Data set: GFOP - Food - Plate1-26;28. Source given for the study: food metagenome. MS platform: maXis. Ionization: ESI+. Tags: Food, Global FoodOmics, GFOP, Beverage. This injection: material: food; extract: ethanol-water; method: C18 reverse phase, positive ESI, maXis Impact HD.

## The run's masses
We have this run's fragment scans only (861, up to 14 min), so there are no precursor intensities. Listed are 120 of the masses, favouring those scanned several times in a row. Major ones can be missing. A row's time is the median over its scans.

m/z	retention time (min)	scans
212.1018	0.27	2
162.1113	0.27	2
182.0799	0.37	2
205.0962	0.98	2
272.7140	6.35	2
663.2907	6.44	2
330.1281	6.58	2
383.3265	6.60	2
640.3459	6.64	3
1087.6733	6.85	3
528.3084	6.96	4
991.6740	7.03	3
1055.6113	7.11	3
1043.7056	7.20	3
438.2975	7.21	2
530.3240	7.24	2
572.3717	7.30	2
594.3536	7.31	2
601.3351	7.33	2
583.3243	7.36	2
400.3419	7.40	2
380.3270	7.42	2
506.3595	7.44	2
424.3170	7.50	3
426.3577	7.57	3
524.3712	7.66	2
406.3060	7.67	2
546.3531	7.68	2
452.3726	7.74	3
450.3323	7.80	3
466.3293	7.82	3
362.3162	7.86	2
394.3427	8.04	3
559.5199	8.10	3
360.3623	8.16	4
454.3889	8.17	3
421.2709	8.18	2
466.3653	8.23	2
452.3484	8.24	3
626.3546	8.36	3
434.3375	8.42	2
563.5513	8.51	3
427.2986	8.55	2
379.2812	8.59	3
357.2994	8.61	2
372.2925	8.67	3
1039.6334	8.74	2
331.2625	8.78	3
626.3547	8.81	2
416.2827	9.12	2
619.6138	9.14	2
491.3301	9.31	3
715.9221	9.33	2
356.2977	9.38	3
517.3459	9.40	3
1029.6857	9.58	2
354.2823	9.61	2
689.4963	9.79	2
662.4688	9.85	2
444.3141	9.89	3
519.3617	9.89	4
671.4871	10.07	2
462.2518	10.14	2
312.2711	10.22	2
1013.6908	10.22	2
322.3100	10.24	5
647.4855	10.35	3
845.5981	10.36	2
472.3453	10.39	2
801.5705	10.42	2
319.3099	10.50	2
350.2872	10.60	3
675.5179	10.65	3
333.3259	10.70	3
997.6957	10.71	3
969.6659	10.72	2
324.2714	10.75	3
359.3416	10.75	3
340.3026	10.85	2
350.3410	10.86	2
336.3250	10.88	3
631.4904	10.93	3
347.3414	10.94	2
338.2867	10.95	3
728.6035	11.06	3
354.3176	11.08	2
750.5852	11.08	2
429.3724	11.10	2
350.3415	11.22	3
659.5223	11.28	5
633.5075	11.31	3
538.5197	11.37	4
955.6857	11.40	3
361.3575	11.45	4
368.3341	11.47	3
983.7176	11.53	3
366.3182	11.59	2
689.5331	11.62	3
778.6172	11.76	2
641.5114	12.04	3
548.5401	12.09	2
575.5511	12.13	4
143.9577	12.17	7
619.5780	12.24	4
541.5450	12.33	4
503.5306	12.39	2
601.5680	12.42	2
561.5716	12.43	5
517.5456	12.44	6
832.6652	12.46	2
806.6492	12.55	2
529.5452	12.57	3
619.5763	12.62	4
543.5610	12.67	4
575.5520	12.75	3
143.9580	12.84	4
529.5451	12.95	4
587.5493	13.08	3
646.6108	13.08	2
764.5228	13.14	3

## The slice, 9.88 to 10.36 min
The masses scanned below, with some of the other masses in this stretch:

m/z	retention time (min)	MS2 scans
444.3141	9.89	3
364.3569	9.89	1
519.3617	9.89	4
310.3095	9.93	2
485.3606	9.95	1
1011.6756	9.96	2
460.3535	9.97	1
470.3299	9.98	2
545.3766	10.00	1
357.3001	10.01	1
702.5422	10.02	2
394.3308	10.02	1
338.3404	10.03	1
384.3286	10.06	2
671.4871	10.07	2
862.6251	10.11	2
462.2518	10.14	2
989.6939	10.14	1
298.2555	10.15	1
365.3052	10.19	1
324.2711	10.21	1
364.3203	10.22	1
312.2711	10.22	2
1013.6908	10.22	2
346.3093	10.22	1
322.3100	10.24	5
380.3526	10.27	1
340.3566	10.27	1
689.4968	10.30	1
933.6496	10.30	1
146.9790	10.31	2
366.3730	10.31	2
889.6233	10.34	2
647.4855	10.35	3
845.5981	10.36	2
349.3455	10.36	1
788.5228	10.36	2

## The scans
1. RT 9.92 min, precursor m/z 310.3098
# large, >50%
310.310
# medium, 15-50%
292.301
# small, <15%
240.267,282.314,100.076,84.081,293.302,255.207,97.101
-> Composition C20H40NO+; not identified further.

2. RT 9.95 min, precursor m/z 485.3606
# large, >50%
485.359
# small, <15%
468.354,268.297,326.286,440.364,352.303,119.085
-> Best ion formula, uncertain: C29H50NaO4+. This scan alone may not settle the call.

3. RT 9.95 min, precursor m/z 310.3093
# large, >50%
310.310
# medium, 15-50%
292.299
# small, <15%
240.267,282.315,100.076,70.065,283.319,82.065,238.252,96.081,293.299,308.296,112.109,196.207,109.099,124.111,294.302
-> Composition C20H40NO+; not identified further. (p = 0.92).
Annotated peaks: 70.065 C4H8N+; 82.065 C5H8N+; 96.081 C6H10N+; 100.076 C5H10NO+; 124.111 C8H14N+; 238.252 C16H32N+ (loss of C4H8O); 240.267 C16H34N+ (loss of C4H6O); 282.315 C19H40N+ (loss of CO); 292.299 C20H38N+ (loss of H2O); 310.310 precursor

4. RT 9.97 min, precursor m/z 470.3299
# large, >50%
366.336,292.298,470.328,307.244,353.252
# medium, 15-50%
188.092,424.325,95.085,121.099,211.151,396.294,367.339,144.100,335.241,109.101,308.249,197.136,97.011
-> Small ions: 109.101 C8H13+, 95.085 C7H11+.

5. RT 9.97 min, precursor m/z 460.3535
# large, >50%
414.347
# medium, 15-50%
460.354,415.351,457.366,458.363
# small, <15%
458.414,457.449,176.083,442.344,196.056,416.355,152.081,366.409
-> Neutral losses: CH2O2 to 414.347. Formula candidates: C27H46N3O3+ 0.50.

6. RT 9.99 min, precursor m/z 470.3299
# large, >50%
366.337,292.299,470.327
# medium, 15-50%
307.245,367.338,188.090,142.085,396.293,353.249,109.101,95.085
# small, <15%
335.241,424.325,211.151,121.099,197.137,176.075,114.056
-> Small ions: 109.101 C8H13+, 95.085 C7H11+.

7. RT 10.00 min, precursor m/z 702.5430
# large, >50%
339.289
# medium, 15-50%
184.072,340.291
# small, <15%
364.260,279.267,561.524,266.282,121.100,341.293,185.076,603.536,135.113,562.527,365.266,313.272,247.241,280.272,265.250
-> Composition C39H77NO7P+; not identified further. (p = 1.00). Class: Glycerophospholipids.
Annotated peaks: 184.072 C5H15NO4P+; 266.282 C18H36N+; 279.267 C19H35O+; 339.289 C21H39O3+; 561.524 C37H69O3+

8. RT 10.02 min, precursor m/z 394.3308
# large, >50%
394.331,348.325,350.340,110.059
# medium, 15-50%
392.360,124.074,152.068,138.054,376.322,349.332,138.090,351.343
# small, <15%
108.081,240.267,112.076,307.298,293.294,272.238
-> Composition C24H44NO3+; not identified further. (p = 0.99).
Annotated peaks: 108.081 C7H10N+; 110.059 C6H8NO+; 112.076 C6H10NO+; 124.074 C7H10NO+; 138.054 C7H8NO2+; 138.090 C8H12NO+; 240.267 C16H34N+; 307.298 C21H39O+ (loss of C3H5NO2); 348.325 C23H42NO+ (loss of CH2O2); 350.340 C23H44NO+ (loss of CO2); 394.331 precursor

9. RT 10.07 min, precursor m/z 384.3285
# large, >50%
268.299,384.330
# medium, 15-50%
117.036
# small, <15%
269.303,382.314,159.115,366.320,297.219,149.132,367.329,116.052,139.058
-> Small ions: 149.132 C11H17+. Formula candidates: C23H46NOS+ 0.14.

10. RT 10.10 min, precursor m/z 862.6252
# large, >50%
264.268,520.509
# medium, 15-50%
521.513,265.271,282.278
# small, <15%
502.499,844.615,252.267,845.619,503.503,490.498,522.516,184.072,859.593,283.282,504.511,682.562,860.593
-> Lipid Hex2Cer 18:1;O2/16:0 (C46H87NO13, [M+H]+), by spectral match. Belongs to dihexosylceramide.
Annotated peaks: 252.267 C17H34N+; 264.268 C18H34N+; 282.278 C18H36NO+

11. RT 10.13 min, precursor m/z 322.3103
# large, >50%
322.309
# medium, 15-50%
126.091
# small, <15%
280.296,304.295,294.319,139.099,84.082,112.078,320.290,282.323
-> Composition C21H40NO+; not identified further. This scan alone may not settle the call.

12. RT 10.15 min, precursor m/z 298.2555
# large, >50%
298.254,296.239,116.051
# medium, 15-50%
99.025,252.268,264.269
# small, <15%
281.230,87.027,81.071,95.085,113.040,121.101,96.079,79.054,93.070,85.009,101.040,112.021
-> Small ions: 95.085 C7H11+. Formula candidates: C18H36NS+ 0.30.

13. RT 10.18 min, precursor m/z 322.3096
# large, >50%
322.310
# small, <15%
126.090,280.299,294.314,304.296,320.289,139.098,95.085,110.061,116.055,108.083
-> C21H40NO+; most likely C21H39NO as [M+H]+. No structure assigned. (p = 0.79).
Annotated peaks: 95.085 C7H11+; 126.090 C7H12NO+; 280.299 C19H38N+ (loss of C2H2O); 294.314 C20H40N+ (loss of CO); 322.310 precursor

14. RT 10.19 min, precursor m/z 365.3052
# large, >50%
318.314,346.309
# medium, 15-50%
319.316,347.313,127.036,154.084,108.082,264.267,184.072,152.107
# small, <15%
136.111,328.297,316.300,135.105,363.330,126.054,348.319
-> Small ions: 152.107 C9H14NO+, 136.111 C9H14N+, 126.054 C6H8NO2+.

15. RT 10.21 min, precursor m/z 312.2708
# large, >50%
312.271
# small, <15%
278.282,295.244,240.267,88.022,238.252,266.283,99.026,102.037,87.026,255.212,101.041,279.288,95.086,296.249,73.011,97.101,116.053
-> Best ion formula, uncertain: C19H38NS+. (p = 0.54).
Possible structures for C19H37NS [M+H]+ (probability): 0.47 4-methyl-2-pentadecyl-2,5-dihydro-1,3-thiazole, CCCCCCCCCCCCCCCC1N=C(C)CS1; 0.53 other
Annotated peaks: 73.011 C3H5S+; 87.026 C4H7S+; 88.022 C3H6NS+; 95.086 C7H11+; 97.101 C7H13+; 99.026 C5H7S+; 101.041 C5H9S+; 102.037 C4H8NS+; 116.053 C5H10NS+; 238.252 C16H32N+ (loss of C3H6S); 240.267 C16H34N+ (loss of C3H4S); 255.212 C16H31S+ (loss of C3H7N); 266.283 C18H36N+ (loss of CH2S); 278.282 C19H36N+ (loss of H2S); 295.244 C19H35S+ (loss of NH3); 312.271 precursor

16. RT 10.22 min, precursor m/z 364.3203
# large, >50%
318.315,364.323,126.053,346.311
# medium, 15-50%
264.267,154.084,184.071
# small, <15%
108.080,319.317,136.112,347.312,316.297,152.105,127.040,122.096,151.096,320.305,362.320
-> Small ions: 136.112 C9H14N+, 122.096 C8H12N+, 108.080 C7H10N+.

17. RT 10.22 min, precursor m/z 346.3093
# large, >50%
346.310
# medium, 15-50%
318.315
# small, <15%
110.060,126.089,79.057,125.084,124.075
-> Best ion formula, uncertain: C23H40NO+. (p = 0.72).
Annotated peaks: 110.060 C6H8NO+; 124.075 C7H10NO+; 318.315 C22H40N+ (loss of CO); 346.310 precursor

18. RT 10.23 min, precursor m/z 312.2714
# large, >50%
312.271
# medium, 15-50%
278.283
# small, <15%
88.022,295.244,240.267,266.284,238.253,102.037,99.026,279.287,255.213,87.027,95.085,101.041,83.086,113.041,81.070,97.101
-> Best ion formula, uncertain: C19H38NS+. (p = 0.54).
Possible structures for C19H37NS [M+H]+ (probability): 0.47 4-methyl-2-pentadecyl-2,5-dihydro-1,3-thiazole, CCCCCCCCCCCCCCCC1N=C(C)CS1; 0.53 other
Annotated peaks: 81.070 C6H9+; 83.086 C6H11+; 87.027 C4H7S+; 88.022 C3H6NS+; 95.085 C7H11+; 97.101 C7H13+; 99.026 C5H7S+; 101.041 C5H9S+; 102.037 C4H8NS+; 113.041 C6H9S+; 238.253 C16H32N+ (loss of C3H6S); 240.267 C16H34N+ (loss of C3H4S); 255.213 C16H31S+ (loss of C3H7N); 266.284 C18H36N+ (loss of CH2S); 278.283 C19H36N+ (loss of H2S); 295.244 C19H35S+ (loss of NH3); 312.271 precursor

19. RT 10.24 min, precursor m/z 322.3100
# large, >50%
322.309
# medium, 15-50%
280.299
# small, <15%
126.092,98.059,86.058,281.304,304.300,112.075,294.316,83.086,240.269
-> Composition C21H40NO+; not identified further. (p = 0.98).
Annotated peaks: 83.086 C6H11+; 98.059 C5H8NO+; 112.075 C6H10NO+; 280.299 C19H38N+ (loss of C2H2O); 322.309 precursor

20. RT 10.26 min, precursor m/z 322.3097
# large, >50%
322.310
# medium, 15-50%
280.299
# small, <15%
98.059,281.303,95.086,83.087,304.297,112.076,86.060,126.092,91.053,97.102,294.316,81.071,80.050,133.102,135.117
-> Composition C21H40NO+; not identified further. (p = 0.98).
Annotated peaks: 86.060 C4H8NO+; 91.053 C7H7+; 95.086 C7H11+; 98.059 C5H8NO+; 280.299 C19H38N+ (loss of C2H2O); 304.297 C21H38N+ (loss of H2O); 322.310 precursor

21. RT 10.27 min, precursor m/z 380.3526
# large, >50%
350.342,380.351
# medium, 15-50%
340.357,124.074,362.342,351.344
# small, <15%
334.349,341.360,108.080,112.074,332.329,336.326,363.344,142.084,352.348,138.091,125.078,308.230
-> Neutral losses: H2O to 362.342. Small ions: 108.080 C7H10N+.

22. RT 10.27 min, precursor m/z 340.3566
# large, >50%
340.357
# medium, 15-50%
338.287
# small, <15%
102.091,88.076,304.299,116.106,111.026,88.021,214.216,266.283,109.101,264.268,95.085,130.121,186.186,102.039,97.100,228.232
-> Best ion formula, uncertain: C22H46NO+.

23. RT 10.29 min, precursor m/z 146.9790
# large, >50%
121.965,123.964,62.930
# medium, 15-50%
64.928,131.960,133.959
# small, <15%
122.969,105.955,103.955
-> Likely inorganic or metal-containing ion. (p = 0.80)

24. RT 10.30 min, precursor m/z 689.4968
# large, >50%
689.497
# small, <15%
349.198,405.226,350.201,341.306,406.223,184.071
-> C39H70NaO8+; most likely C39H70O8 as [M+Na]+. No structure assigned. (p = 0.96). Class: Fatty Acyls.
Possible structures for C39H70O8 [M+Na]+ (probability): 0.07 CCCCCCCCCCCCCCCCCC(=O)OCC(O)COC(=O)CC=CCC1C(O)CC(O)C1C=CC(O)CCCCC; 0.07 CCCCCC(O)C=CC1C(O)CC(O)C1CC=CCC(=O)OCC(O)COC(=O)CCCCCCCCCCCCCCC(C)C; 0.03 CCCCCCCCCCCCCCCCCC(=O)OCC(CO)OC(=O)CC=CCC1C(O)CC(O)C1C=CC(O)CCCCC; 0.03 CCCCCC(O)C=CC1C(O)CC(O)C1CC=CCC(=O)OC(CO)COC(=O)CCCCCCCCCCCCCCC(C)C; 0.80 other

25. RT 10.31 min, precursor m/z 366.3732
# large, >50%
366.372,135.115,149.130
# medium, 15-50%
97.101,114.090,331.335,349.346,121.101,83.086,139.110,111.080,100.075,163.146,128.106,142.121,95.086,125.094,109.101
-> A weak lead: FA 24:1 amide, C24H47NO, [M+H]+. (p = 0.54).
Annotated peaks: 83.086 C6H11+; 95.086 C7H11+; 97.101 C7H13+; 100.075 C5H10NO+; 109.101 C8H13+; 111.080 C7H11O+; 114.090 C6H12NO+; 121.101 C9H13+; 128.106 C7H14NO+; 135.115 C10H15+; 139.110 C9H15O+; 142.121 C8H16NO+; 163.146 C12H19+; 331.335 C24H43+ (loss of H2O + NH3); 349.346 C24H45O+ (loss of NH3); 366.372 precursor

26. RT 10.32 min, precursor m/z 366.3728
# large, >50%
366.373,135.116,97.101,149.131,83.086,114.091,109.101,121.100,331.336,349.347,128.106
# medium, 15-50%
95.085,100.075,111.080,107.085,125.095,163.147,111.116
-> A weak lead: FA 24:1 amide, C24H47NO, [M+H]+. (p = 0.54).
Annotated peaks: 83.086 C6H11+; 95.085 C7H11+; 97.101 C7H13+; 100.075 C5H10NO+; 107.085 C8H11+; 109.101 C8H13+; 111.080 C7H11O+; 111.116 C8H15+; 114.091 C6H12NO+; 121.100 C9H13+; 125.095 C8H13O+; 128.106 C7H14NO+; 135.116 C10H15+; 149.131 C11H17+; 163.147 C12H19+; 331.336 C24H43+ (loss of H2O + NH3); 366.373 precursor

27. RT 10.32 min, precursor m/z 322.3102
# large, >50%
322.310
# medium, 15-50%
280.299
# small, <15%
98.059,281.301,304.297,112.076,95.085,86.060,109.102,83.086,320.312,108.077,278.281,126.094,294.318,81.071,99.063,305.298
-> Composition C21H40NO+; not identified further. (p = 0.98).
Annotated peaks: 83.086 C6H11+; 86.060 C4H8NO+; 95.085 C7H11+; 98.059 C5H8NO+; 112.076 C6H10NO+; 280.299 C19H38N+ (loss of C2H2O); 304.297 C21H38N+ (loss of H2O); 322.310 precursor

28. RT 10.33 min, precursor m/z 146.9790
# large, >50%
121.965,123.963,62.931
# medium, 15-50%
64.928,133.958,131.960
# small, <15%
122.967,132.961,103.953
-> Likely inorganic or metal-containing ion. (p = 0.80)

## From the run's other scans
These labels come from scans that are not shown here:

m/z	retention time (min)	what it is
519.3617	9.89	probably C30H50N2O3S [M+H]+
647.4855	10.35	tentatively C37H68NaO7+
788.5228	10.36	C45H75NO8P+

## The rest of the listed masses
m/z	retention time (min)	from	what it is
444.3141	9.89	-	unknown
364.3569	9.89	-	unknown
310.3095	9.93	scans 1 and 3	probably C20H40NO+
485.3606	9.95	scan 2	tentatively C29H50NaO4+
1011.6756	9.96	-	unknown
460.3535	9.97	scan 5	unknown
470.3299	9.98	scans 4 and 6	unknown
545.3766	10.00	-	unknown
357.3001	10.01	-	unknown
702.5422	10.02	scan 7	C39H77NO7P+
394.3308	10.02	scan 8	C24H44NO3+
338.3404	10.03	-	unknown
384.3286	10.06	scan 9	unknown
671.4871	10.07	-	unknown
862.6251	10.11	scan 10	putatively Hex2Cer 18:1;O2/16:0, C46H87NO13 [M+H]+
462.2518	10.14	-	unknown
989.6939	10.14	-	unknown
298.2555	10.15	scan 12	unknown
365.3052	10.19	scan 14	unknown
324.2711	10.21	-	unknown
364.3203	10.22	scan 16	unknown
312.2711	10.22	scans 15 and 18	tentatively C19H38NS+
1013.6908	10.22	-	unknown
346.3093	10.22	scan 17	tentatively C23H40NO+
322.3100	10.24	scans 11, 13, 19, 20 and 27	probably C21H39NO [M+H]+
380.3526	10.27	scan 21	unknown
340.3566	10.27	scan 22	tentatively C22H46NO+
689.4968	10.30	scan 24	probably C39H70O8 [M+Na]+
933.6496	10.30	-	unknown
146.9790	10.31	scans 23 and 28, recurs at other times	probably an inorganic or metal-containing ion (perhaps background, or a peak's tail)
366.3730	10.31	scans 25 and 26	tentatively FA 24:1 amide, C24H47NO [M+H]+, usually a lab contaminant
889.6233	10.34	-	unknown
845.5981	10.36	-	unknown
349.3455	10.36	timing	probably [M+H-NH3]+ of the molecule that gives 366.3730 (tentatively FA 24:1 amide), usually a lab contaminant

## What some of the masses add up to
- At 10.31 min, 2 masses probably come from one molecule, tentatively FA 24:1 amide (C24H47NO), usually a lab contaminant: 366.3730 [M+H]+ and 349.3455 [M+H-NH3]+.